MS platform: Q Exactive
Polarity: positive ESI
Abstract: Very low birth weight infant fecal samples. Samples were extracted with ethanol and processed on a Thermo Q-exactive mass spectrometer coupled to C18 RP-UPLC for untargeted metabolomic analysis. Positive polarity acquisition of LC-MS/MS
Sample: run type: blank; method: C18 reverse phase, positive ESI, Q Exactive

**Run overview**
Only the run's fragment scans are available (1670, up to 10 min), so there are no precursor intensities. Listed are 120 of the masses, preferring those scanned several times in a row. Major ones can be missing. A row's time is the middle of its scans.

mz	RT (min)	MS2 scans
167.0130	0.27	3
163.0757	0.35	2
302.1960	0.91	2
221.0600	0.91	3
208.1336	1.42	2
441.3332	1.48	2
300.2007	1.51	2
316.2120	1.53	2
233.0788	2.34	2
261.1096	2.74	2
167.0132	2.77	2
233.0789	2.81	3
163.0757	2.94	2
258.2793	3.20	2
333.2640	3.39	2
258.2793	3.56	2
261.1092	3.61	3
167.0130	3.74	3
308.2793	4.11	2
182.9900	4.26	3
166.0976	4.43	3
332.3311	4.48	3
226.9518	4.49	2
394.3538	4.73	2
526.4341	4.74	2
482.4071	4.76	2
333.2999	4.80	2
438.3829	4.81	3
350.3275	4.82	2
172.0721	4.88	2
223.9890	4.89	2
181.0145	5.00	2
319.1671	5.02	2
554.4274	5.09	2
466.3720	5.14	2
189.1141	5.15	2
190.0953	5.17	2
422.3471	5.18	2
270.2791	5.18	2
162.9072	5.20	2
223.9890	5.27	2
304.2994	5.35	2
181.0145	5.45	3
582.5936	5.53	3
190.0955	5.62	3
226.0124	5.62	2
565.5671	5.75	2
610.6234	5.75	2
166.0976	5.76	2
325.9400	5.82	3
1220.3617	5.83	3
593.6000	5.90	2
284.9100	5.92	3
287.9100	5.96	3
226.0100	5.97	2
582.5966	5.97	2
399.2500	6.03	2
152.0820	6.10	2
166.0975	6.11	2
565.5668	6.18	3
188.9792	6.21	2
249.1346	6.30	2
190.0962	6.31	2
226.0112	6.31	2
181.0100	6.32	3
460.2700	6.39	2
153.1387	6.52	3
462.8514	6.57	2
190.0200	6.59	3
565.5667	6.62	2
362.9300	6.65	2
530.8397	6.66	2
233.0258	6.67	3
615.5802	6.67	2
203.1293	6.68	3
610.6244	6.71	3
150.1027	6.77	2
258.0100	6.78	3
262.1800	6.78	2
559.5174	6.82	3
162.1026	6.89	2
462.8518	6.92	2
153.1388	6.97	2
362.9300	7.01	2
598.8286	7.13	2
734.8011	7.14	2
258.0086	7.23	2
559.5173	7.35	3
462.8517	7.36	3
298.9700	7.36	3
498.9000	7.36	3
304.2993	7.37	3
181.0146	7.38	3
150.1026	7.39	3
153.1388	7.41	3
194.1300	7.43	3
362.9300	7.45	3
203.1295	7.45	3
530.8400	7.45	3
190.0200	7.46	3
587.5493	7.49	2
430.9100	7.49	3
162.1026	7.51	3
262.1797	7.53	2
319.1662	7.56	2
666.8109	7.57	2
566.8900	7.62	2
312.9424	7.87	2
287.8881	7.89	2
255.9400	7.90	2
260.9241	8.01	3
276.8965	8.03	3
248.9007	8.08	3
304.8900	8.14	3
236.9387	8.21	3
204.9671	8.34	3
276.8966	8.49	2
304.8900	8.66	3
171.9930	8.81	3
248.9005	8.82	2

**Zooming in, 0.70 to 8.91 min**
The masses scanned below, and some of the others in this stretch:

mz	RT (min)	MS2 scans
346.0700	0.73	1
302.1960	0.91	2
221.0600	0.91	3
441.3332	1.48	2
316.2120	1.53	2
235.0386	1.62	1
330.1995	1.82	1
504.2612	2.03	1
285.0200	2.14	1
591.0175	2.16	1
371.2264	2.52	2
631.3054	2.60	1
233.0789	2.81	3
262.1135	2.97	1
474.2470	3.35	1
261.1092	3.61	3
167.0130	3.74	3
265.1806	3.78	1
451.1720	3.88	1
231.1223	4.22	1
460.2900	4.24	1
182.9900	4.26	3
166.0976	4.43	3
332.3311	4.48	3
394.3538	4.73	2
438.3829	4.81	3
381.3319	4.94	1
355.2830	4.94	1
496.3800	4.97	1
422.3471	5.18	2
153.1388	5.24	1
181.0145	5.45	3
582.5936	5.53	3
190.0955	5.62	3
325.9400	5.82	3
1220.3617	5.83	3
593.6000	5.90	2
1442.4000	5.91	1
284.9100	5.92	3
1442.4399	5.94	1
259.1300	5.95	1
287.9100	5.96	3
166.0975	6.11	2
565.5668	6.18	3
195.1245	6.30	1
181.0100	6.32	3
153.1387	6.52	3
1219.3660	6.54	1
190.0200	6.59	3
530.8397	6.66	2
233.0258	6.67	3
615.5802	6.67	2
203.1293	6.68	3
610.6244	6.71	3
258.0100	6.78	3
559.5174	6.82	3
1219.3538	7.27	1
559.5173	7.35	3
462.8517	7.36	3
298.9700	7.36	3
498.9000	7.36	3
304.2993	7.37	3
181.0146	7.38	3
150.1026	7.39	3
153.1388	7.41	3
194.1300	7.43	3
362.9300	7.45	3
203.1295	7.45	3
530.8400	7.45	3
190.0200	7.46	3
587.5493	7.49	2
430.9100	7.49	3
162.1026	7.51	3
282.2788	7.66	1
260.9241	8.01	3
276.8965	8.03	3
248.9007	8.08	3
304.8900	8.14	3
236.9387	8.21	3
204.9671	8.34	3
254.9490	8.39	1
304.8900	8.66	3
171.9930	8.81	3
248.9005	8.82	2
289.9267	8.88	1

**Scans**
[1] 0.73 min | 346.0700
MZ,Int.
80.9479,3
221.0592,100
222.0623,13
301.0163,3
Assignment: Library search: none. Tentative formulas, best first: C12H16N3O7S+ 0.48.

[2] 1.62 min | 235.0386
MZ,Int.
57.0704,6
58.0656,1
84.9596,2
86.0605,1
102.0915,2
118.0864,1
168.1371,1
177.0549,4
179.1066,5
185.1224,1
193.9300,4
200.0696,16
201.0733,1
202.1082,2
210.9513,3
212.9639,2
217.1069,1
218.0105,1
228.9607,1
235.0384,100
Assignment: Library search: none. No formula scored well. Low-mass fragments fit 86.0605 C4H8NO+, 58.0656 C3H8N+, 57.0704 C4H9+.

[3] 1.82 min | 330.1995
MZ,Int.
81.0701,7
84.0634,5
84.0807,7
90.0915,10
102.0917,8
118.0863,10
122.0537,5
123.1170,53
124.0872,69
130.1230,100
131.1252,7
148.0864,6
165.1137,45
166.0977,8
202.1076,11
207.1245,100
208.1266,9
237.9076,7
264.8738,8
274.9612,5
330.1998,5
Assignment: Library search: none. No formula scored well. Low-mass fragments fit 148.0864 C8H10N3+, 123.1170 C9H15+, 118.0863 C5H12NO2+, 90.0915 C4H12NO+, 84.0807 C5H10N+, 81.0701 C6H9+.

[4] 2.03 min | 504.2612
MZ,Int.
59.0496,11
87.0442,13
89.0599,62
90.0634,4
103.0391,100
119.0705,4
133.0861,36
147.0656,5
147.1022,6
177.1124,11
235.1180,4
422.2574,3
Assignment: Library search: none. Tentative formulas, best first: C27H38NO8+ 0.29; C24H42NO8S+ 0.09. Low-mass fragments fit 147.1022 C7H15O3+, 103.0391 C4H7O3+, 89.0599 C4H9O2+, 87.0442 C4H7O2+, 59.0496 C3H7O+.

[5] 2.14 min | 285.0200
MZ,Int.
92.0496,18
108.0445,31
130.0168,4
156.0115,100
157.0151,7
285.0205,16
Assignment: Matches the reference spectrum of Sulfachloropyridazine. Formula C10H9ClN4O2S, ion [M+H]+, structure Nc1ccc(S(=O)(=O)Nc2ccc(Cl)nn2)cc1. The spectrum does not separate it from Sulfaclozine (Nc1ccc(S(=O)(=O)Nc2cncc(Cl)n2)cc1). Compound class: Benzene and substituted derivatives.
Assigned peaks: 285.0205 = C10H10ClN4O2S+ (precursor) | 156.0115 = C6H6NO2S+ | 130.0168 = C4H5ClN3+ | 108.0445 = C6H6NO+ | 92.0496 = C6H6N+

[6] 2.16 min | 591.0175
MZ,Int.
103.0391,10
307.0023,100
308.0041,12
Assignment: Comes out with scan 5, and the two masses fit one molecule, C10H9ClN4O2S, as [M+H]+ there and [2M+Na]+ here. [2M+Na]+ of C10H9ClN4O2S, probably Sulfachloropyridazine, Nc1ccc(S(=O)(=O)Nc2ccc(Cl)nn2)cc1. (p = 0.85). Likely class: Benzene and substituted derivatives. This ion alone may not settle the call.
Assigned peaks: 103.0391 = C4H7O3+

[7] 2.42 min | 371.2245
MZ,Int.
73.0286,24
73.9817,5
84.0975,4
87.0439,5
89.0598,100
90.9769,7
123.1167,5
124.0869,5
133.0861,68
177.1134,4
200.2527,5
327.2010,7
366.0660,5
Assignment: [M+H]+ of C16H34O9, probably Octaethylene glycol, OCCOCCOCCOCCOCCOCCOCCOCCO. (p = 0.89). Likely class: Organooxygen compounds.
Assigned peaks: 327.2010 = C14H31O8+ (loss of C2H4O) | 177.1134 = C8H17O4+ (piece *CCOCCOCCOCCO) | 133.0861 = C6H13O3+ (piece *CCOCCOCCO) | 123.1167 = C9H15+ | 89.0598 = C4H9O2+ (piece *CCOCCO) | 87.0439 = C4H7O2+ | 73.0286 = C3H5O2+
Possible structures for C16H34O9 [M+H]+ (probability): Octaethylene glycol, OCCOCCOCCOCCOCCOCCOCCOCCO (89%) | not listed (11%)

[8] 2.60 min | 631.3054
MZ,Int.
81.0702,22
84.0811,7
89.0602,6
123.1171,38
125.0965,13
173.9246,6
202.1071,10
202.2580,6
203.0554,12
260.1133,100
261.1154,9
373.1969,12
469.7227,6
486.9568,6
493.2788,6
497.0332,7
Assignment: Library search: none. No formula scored well. Low-mass fragments fit 123.1171 C9H15+, 89.0602 C4H9O2+, 84.0811 C5H10N+, 81.0702 C6H9+.

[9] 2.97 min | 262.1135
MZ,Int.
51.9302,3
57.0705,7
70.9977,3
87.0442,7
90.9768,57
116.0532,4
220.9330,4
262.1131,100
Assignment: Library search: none. No formula scored well. Low-mass fragments fit 57.0705 C4H9+.

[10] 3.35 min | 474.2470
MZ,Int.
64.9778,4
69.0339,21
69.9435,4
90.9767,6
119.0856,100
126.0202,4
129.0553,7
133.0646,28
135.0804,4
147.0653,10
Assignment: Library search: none. Tentative formulas, best first: C19H41NO10P+ 0.58. Under C19H41NO10P+: fragments: 147.0653 C6H11O4+, 135.0804 C9H11O+, 133.0646 C9H9O+, 129.0553 C6H9O3+, 119.0856 C9H11+, 69.0339 C4H5O+.

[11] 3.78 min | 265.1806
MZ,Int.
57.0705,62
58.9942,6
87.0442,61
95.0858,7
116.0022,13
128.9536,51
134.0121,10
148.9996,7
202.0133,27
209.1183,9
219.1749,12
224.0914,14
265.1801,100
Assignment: Best ion formula, uncertain: C16H25O3+. A better scan would help confirm this. (p = 0.83).
Assigned peaks: 265.1801 = C16H25O3+ (precursor) | 219.1749 = C15H23O+ (loss of CH2O2) | 209.1183 = C12H17O3+ (loss of C4H8) | 95.0858 = C7H11+ | 87.0442 = C4H7O2+ | 57.0705 = C4H9+

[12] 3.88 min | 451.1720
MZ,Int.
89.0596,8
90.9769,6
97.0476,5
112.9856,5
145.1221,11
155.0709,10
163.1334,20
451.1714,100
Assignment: Best ion formula, uncertain: C24H28NaO7+. This ion alone may not settle the call. (p = 0.66).
Assigned peaks: 451.1714 = C24H28NaO7+ (precursor) | 163.1334 = C8H19O3+ | 155.0709 = C8H11O3+ | 145.1221 = C8H17O2+ | 112.9856 = C2H2NaO4+

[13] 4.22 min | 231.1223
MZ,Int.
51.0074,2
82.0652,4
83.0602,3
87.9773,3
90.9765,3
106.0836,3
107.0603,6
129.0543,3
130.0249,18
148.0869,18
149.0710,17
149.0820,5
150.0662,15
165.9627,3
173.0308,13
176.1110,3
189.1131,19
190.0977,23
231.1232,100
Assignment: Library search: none. No formula scored well. Low-mass fragments fit 107.0603 C6H7N2+, 83.0602 C4H7N2+, 82.0652 C5H8N+.

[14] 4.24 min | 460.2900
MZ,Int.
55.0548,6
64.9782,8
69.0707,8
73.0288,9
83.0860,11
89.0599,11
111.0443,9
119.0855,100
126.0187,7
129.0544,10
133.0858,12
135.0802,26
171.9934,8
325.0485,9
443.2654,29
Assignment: Likely formula C23H38O8 ([M+NH4]+, ion C23H42NO8+). A better scan would help confirm this. (p = 0.83).
Assigned peaks: 443.2654 = C23H39O8+ (loss of NH3) | 135.0802 = C9H11O+ | 133.0858 = C6H13O3+ | 129.0544 = C6H9O3+ | 119.0855 = C9H11+ | 111.0443 = C6H7O2+ | 89.0599 = C4H9O2+ | 83.0860 = C6H11+ | 73.0288 = C3H5O2+ | 69.0707 = C5H9+ | 55.0548 = C4H7+
Possible structures for C23H38O8 [M+NH4]+ (probability): CC1(C)COC(=O)CCCCC(=O)OCCCCCCOC(=O)CCCCC(=O)OC1 (13%) | CC1(C)CCOC(=O)CCCCC(=O)OCC(C)(C)COC(=O)CCCCC(=O)OC1 (in silico) (8%) | not listed (79%)

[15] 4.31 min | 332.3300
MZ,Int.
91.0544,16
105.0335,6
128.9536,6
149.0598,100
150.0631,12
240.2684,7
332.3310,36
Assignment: Ion formula C23H42N+; adduct and structure open. Much of the strong signal is not assigned to this ion.

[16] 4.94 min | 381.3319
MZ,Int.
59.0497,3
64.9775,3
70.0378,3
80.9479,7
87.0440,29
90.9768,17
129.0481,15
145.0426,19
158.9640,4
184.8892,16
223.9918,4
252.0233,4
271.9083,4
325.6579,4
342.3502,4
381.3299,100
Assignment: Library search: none. No formula scored well. Low-mass fragments fit 87.0440 C4H7O2+, 59.0497 C3H7O+.

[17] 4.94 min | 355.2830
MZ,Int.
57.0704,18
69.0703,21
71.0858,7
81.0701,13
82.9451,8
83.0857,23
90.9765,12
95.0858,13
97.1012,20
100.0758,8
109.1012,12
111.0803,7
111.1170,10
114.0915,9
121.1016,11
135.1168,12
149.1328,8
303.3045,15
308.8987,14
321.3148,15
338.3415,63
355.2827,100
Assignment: Best ion formula, uncertain: C21H39O4+. A better scan would help confirm this. (p = 0.89).
Assigned peaks: 355.2827 = C21H39O4+ (precursor) | 149.1328 = C11H17+ | 135.1168 = C10H15+ | 121.1016 = C9H13+ | 111.1170 = C8H15+ | 111.0803 = C7H11O+ | 109.1012 = C8H13+ | 97.1012 = C7H13+ | 95.0858 = C7H11+ | 83.0857 = C6H11+ | 81.0701 = C6H9+ | 71.0858 = C5H11+ | 69.0703 = C5H9+ | 57.0704 = C4H9+

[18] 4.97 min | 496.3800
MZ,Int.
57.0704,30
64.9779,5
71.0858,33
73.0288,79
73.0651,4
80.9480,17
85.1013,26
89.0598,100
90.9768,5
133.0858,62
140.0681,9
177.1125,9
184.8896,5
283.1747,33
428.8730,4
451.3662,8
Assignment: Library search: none. No formula scored well. Low-mass fragments fit 89.0598 C4H9O2+, 85.1013 C6H13+, 73.0288 C3H5O2+, 71.0858 C5H11+, 57.0704 C4H9+.

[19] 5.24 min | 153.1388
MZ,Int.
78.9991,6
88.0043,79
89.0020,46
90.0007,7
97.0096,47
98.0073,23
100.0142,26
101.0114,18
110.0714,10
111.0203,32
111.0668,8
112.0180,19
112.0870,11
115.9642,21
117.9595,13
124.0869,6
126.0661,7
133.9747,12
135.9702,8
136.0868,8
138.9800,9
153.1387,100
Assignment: Ion formula C9H17N2+; adduct and structure open. This ion alone may not settle the call. Much of the strong signal is not assigned to this ion.

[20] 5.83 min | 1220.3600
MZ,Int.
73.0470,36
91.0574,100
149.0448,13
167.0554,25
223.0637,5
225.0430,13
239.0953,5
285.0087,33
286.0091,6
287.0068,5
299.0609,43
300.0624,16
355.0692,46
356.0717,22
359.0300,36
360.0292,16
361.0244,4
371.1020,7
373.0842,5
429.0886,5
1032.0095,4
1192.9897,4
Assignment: Likely siloxane background ion. (p = 0.95)

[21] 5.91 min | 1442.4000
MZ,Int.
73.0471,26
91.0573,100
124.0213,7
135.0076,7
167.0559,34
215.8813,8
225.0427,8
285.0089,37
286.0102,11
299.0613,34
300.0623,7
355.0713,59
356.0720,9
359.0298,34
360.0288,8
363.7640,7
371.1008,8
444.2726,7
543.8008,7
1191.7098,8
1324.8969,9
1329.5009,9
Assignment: Likely siloxane background ion. (p = 0.95)

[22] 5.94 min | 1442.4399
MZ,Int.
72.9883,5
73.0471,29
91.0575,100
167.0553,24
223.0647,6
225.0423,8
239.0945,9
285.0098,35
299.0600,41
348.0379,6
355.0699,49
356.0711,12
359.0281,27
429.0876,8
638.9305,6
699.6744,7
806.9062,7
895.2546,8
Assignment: Likely siloxane background ion. (p = 0.95)

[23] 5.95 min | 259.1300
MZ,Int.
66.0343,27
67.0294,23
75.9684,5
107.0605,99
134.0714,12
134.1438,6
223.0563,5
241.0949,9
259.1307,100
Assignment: Best ion formula, uncertain: C12H15N6O+. (p = 0.78).
Assigned peaks: 259.1307 = C12H15N6O+ (precursor) | 134.0714 = C7H8N3+ | 107.0605 = C6H7N2+ | 67.0294 = C3H3N2+ | 66.0343 = C4H4N+

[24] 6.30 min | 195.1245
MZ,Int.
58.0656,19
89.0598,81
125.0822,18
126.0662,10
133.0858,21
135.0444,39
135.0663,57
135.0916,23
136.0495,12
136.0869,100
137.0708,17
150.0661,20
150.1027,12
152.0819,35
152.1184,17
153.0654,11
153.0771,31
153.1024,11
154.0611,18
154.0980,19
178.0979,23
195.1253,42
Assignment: Best ion formula, uncertain: C9H15N4O+. This ion alone may not settle the call. (p = 0.83).
Assigned peaks: 195.1253 = C9H15N4O+ (precursor) | 178.0979 = C9H12N3O+ (loss of NH3) | 154.0980 = C7H12N3O+ (loss of C2H3N) | 153.1024 = C8H13N2O+ (loss of CH2N2) | 153.0771 = C6H9N4O+ (loss of C3H6) | 152.1184 = C8H14N3+ (loss of HNCO) | 152.0819 = C7H10N3O+ (loss of C2H5N) | 150.1027 = C8H12N3+ (loss of CH3NO) | 150.0661 = C7H8N3O+ (loss of C2H7N) | 137.0708 = C7H9N2O+ (loss of C2H6N2) | 136.0869 = C7H10N3+ (loss of C2H5NO) | 135.0916 = C8H11N2+ (loss of CH4N2O) | 135.0663 = C6H7N4+ (loss of C3H8O) | 126.0662 = C5H8N3O+ (loss of C4H7N) | 125.0822 = C5H9N4+ (loss of C4H6O) | 58.0656 = C3H8N+

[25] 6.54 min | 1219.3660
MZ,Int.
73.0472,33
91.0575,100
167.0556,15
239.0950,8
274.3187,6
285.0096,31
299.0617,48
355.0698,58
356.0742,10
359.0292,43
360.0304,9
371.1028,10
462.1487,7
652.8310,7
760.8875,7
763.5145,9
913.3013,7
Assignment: Likely siloxane background ion. (p = 0.95)

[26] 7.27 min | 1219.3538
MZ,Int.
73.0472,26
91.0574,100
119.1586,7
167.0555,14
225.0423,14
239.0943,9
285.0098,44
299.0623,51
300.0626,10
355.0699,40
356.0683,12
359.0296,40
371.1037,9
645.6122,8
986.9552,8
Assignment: Likely siloxane background ion. (p = 0.95)

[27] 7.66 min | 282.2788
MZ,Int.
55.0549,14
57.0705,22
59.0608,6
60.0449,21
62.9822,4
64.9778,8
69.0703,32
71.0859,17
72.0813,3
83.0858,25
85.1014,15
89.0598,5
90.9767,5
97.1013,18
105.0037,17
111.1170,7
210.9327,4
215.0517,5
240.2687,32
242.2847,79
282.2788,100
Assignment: Best ion formula, uncertain: C18H36NO+. (p = 0.61).
Assigned peaks: 282.2788 = C18H36NO+ (precursor) | 240.2687 = C16H34N+ (loss of C2H2O) | 111.1170 = C8H15+ | 97.1013 = C7H13+ | 85.1014 = C6H13+ | 83.0858 = C6H11+ | 72.0813 = C4H10N+ | 71.0859 = C5H11+ | 69.0703 = C5H9+ | 60.0449 = C2H6NO+ | 57.0705 = C4H9+ | 55.0549 = C4H7+
Possible structures for C18H37NO2 [M+H-H2O]+ (probability): N-[(2S,3R)-3-hydroxyhexadecan-2-yl]acetamide, CCCCCCCCCCCCCC(O)C(C)NC(C)=O (16%) | N-(16-hydroxyhexadecyl)acetamide, CC(=O)NCCCCCCCCCCCCCCCCO (5%) | N-(1-hydroxyhexadecan-2-yl)acetamide, CCCCCCCCCCCCCCC(CO)NC(C)=O (3%) | not listed (76%)

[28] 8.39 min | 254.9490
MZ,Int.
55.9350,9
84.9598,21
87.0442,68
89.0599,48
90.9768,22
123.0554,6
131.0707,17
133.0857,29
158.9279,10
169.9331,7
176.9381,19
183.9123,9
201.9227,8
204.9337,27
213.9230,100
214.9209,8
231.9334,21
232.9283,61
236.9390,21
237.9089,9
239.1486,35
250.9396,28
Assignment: Likely inorganic or metal-containing ion. (p = 0.80)

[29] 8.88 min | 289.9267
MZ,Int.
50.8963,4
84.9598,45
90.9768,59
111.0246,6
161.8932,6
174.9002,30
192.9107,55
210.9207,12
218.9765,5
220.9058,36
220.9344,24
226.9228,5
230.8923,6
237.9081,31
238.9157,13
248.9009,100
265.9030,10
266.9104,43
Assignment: Likely inorganic or metal-containing ion. (p = 0.80)

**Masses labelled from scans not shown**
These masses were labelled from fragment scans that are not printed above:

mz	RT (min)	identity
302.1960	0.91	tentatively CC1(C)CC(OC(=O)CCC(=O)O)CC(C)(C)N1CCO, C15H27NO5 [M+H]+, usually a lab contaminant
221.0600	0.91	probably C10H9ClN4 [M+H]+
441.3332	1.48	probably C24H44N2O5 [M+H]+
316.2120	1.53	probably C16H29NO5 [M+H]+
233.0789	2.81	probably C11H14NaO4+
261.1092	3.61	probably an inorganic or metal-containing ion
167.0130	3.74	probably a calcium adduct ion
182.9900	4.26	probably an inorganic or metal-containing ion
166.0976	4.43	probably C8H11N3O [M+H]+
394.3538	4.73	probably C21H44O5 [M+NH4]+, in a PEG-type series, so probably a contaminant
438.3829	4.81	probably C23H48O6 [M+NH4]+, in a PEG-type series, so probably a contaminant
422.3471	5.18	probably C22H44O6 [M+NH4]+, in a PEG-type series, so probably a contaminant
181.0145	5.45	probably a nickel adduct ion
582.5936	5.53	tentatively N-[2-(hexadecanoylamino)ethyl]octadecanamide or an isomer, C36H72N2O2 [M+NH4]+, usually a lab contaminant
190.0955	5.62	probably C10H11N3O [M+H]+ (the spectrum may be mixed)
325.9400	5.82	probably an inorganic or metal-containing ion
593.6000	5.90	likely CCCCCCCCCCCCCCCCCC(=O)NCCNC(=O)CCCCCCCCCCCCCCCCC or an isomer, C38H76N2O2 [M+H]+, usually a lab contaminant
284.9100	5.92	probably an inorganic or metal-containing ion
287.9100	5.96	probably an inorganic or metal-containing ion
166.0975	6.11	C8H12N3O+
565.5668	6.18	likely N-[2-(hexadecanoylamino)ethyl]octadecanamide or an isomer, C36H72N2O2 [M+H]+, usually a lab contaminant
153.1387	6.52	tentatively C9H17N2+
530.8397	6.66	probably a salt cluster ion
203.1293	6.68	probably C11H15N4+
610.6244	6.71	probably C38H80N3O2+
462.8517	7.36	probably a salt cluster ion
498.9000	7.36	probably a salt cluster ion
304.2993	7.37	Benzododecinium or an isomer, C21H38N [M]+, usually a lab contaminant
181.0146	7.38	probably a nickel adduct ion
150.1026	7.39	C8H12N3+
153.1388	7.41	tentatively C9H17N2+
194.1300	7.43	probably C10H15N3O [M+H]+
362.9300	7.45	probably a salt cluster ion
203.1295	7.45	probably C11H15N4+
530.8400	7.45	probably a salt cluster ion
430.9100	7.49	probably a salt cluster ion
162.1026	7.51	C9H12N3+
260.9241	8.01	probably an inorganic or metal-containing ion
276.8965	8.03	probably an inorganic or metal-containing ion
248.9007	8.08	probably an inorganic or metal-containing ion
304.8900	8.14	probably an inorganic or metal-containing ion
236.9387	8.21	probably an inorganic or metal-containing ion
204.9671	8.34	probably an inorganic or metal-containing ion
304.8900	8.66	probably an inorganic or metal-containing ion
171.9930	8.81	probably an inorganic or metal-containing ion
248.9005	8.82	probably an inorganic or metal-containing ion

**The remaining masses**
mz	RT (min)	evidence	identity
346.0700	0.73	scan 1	unknown
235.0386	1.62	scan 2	unknown
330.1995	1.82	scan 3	unknown
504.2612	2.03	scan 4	unknown
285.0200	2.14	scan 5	putatively Sulfachloropyridazine or an isomer, C10H9ClN4O2S [M+H]+, often an added standard
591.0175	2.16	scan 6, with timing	probably [2M+Na]+ of the molecule that gives 285.0200 (putatively Sulfachloropyridazine or an isomer), often an added standard
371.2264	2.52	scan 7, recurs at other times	likely Octaethylene glycol, C16H34O9 [M+H]+, usually a lab contaminant (perhaps background, or a peak's tail)
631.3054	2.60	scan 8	unknown
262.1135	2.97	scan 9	unknown
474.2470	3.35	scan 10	unknown
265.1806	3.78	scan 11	tentatively C16H25O3+
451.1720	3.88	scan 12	tentatively C24H28NaO7+
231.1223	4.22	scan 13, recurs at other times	unknown (perhaps background, or a peak's tail)
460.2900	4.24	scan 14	probably C23H38O8 [M+NH4]+
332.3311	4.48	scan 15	probably C23H42N+ (the spectrum may be mixed)
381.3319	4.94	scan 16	unknown
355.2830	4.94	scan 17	tentatively C21H39O4+
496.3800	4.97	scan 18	unknown
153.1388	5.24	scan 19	probably C9H17N2+ (the spectrum may be mixed)
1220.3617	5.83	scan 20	probably a siloxane background ion
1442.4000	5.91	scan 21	probably a siloxane background ion
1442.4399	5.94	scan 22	probably a siloxane background ion
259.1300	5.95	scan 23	tentatively C12H15N6O+
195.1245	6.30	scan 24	tentatively C9H15N4O+
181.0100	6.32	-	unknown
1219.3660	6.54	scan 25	probably a siloxane background ion
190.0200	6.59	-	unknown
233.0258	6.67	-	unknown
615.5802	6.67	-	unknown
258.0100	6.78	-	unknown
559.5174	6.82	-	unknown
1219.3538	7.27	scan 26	probably a siloxane background ion
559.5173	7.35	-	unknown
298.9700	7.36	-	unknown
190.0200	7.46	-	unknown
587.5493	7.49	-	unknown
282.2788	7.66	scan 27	tentatively C18H36NO+
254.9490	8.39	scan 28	probably an inorganic or metal-containing ion
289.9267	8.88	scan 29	probably an inorganic or metal-containing ion

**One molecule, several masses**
- At 2.14 min, 2 masses probably come from one molecule, putatively Sulfachloropyridazine or an isomer (C10H9ClN4O2S), often an added standard: 285.0200 [M+H]+ and 591.0175 [2M+Na]+.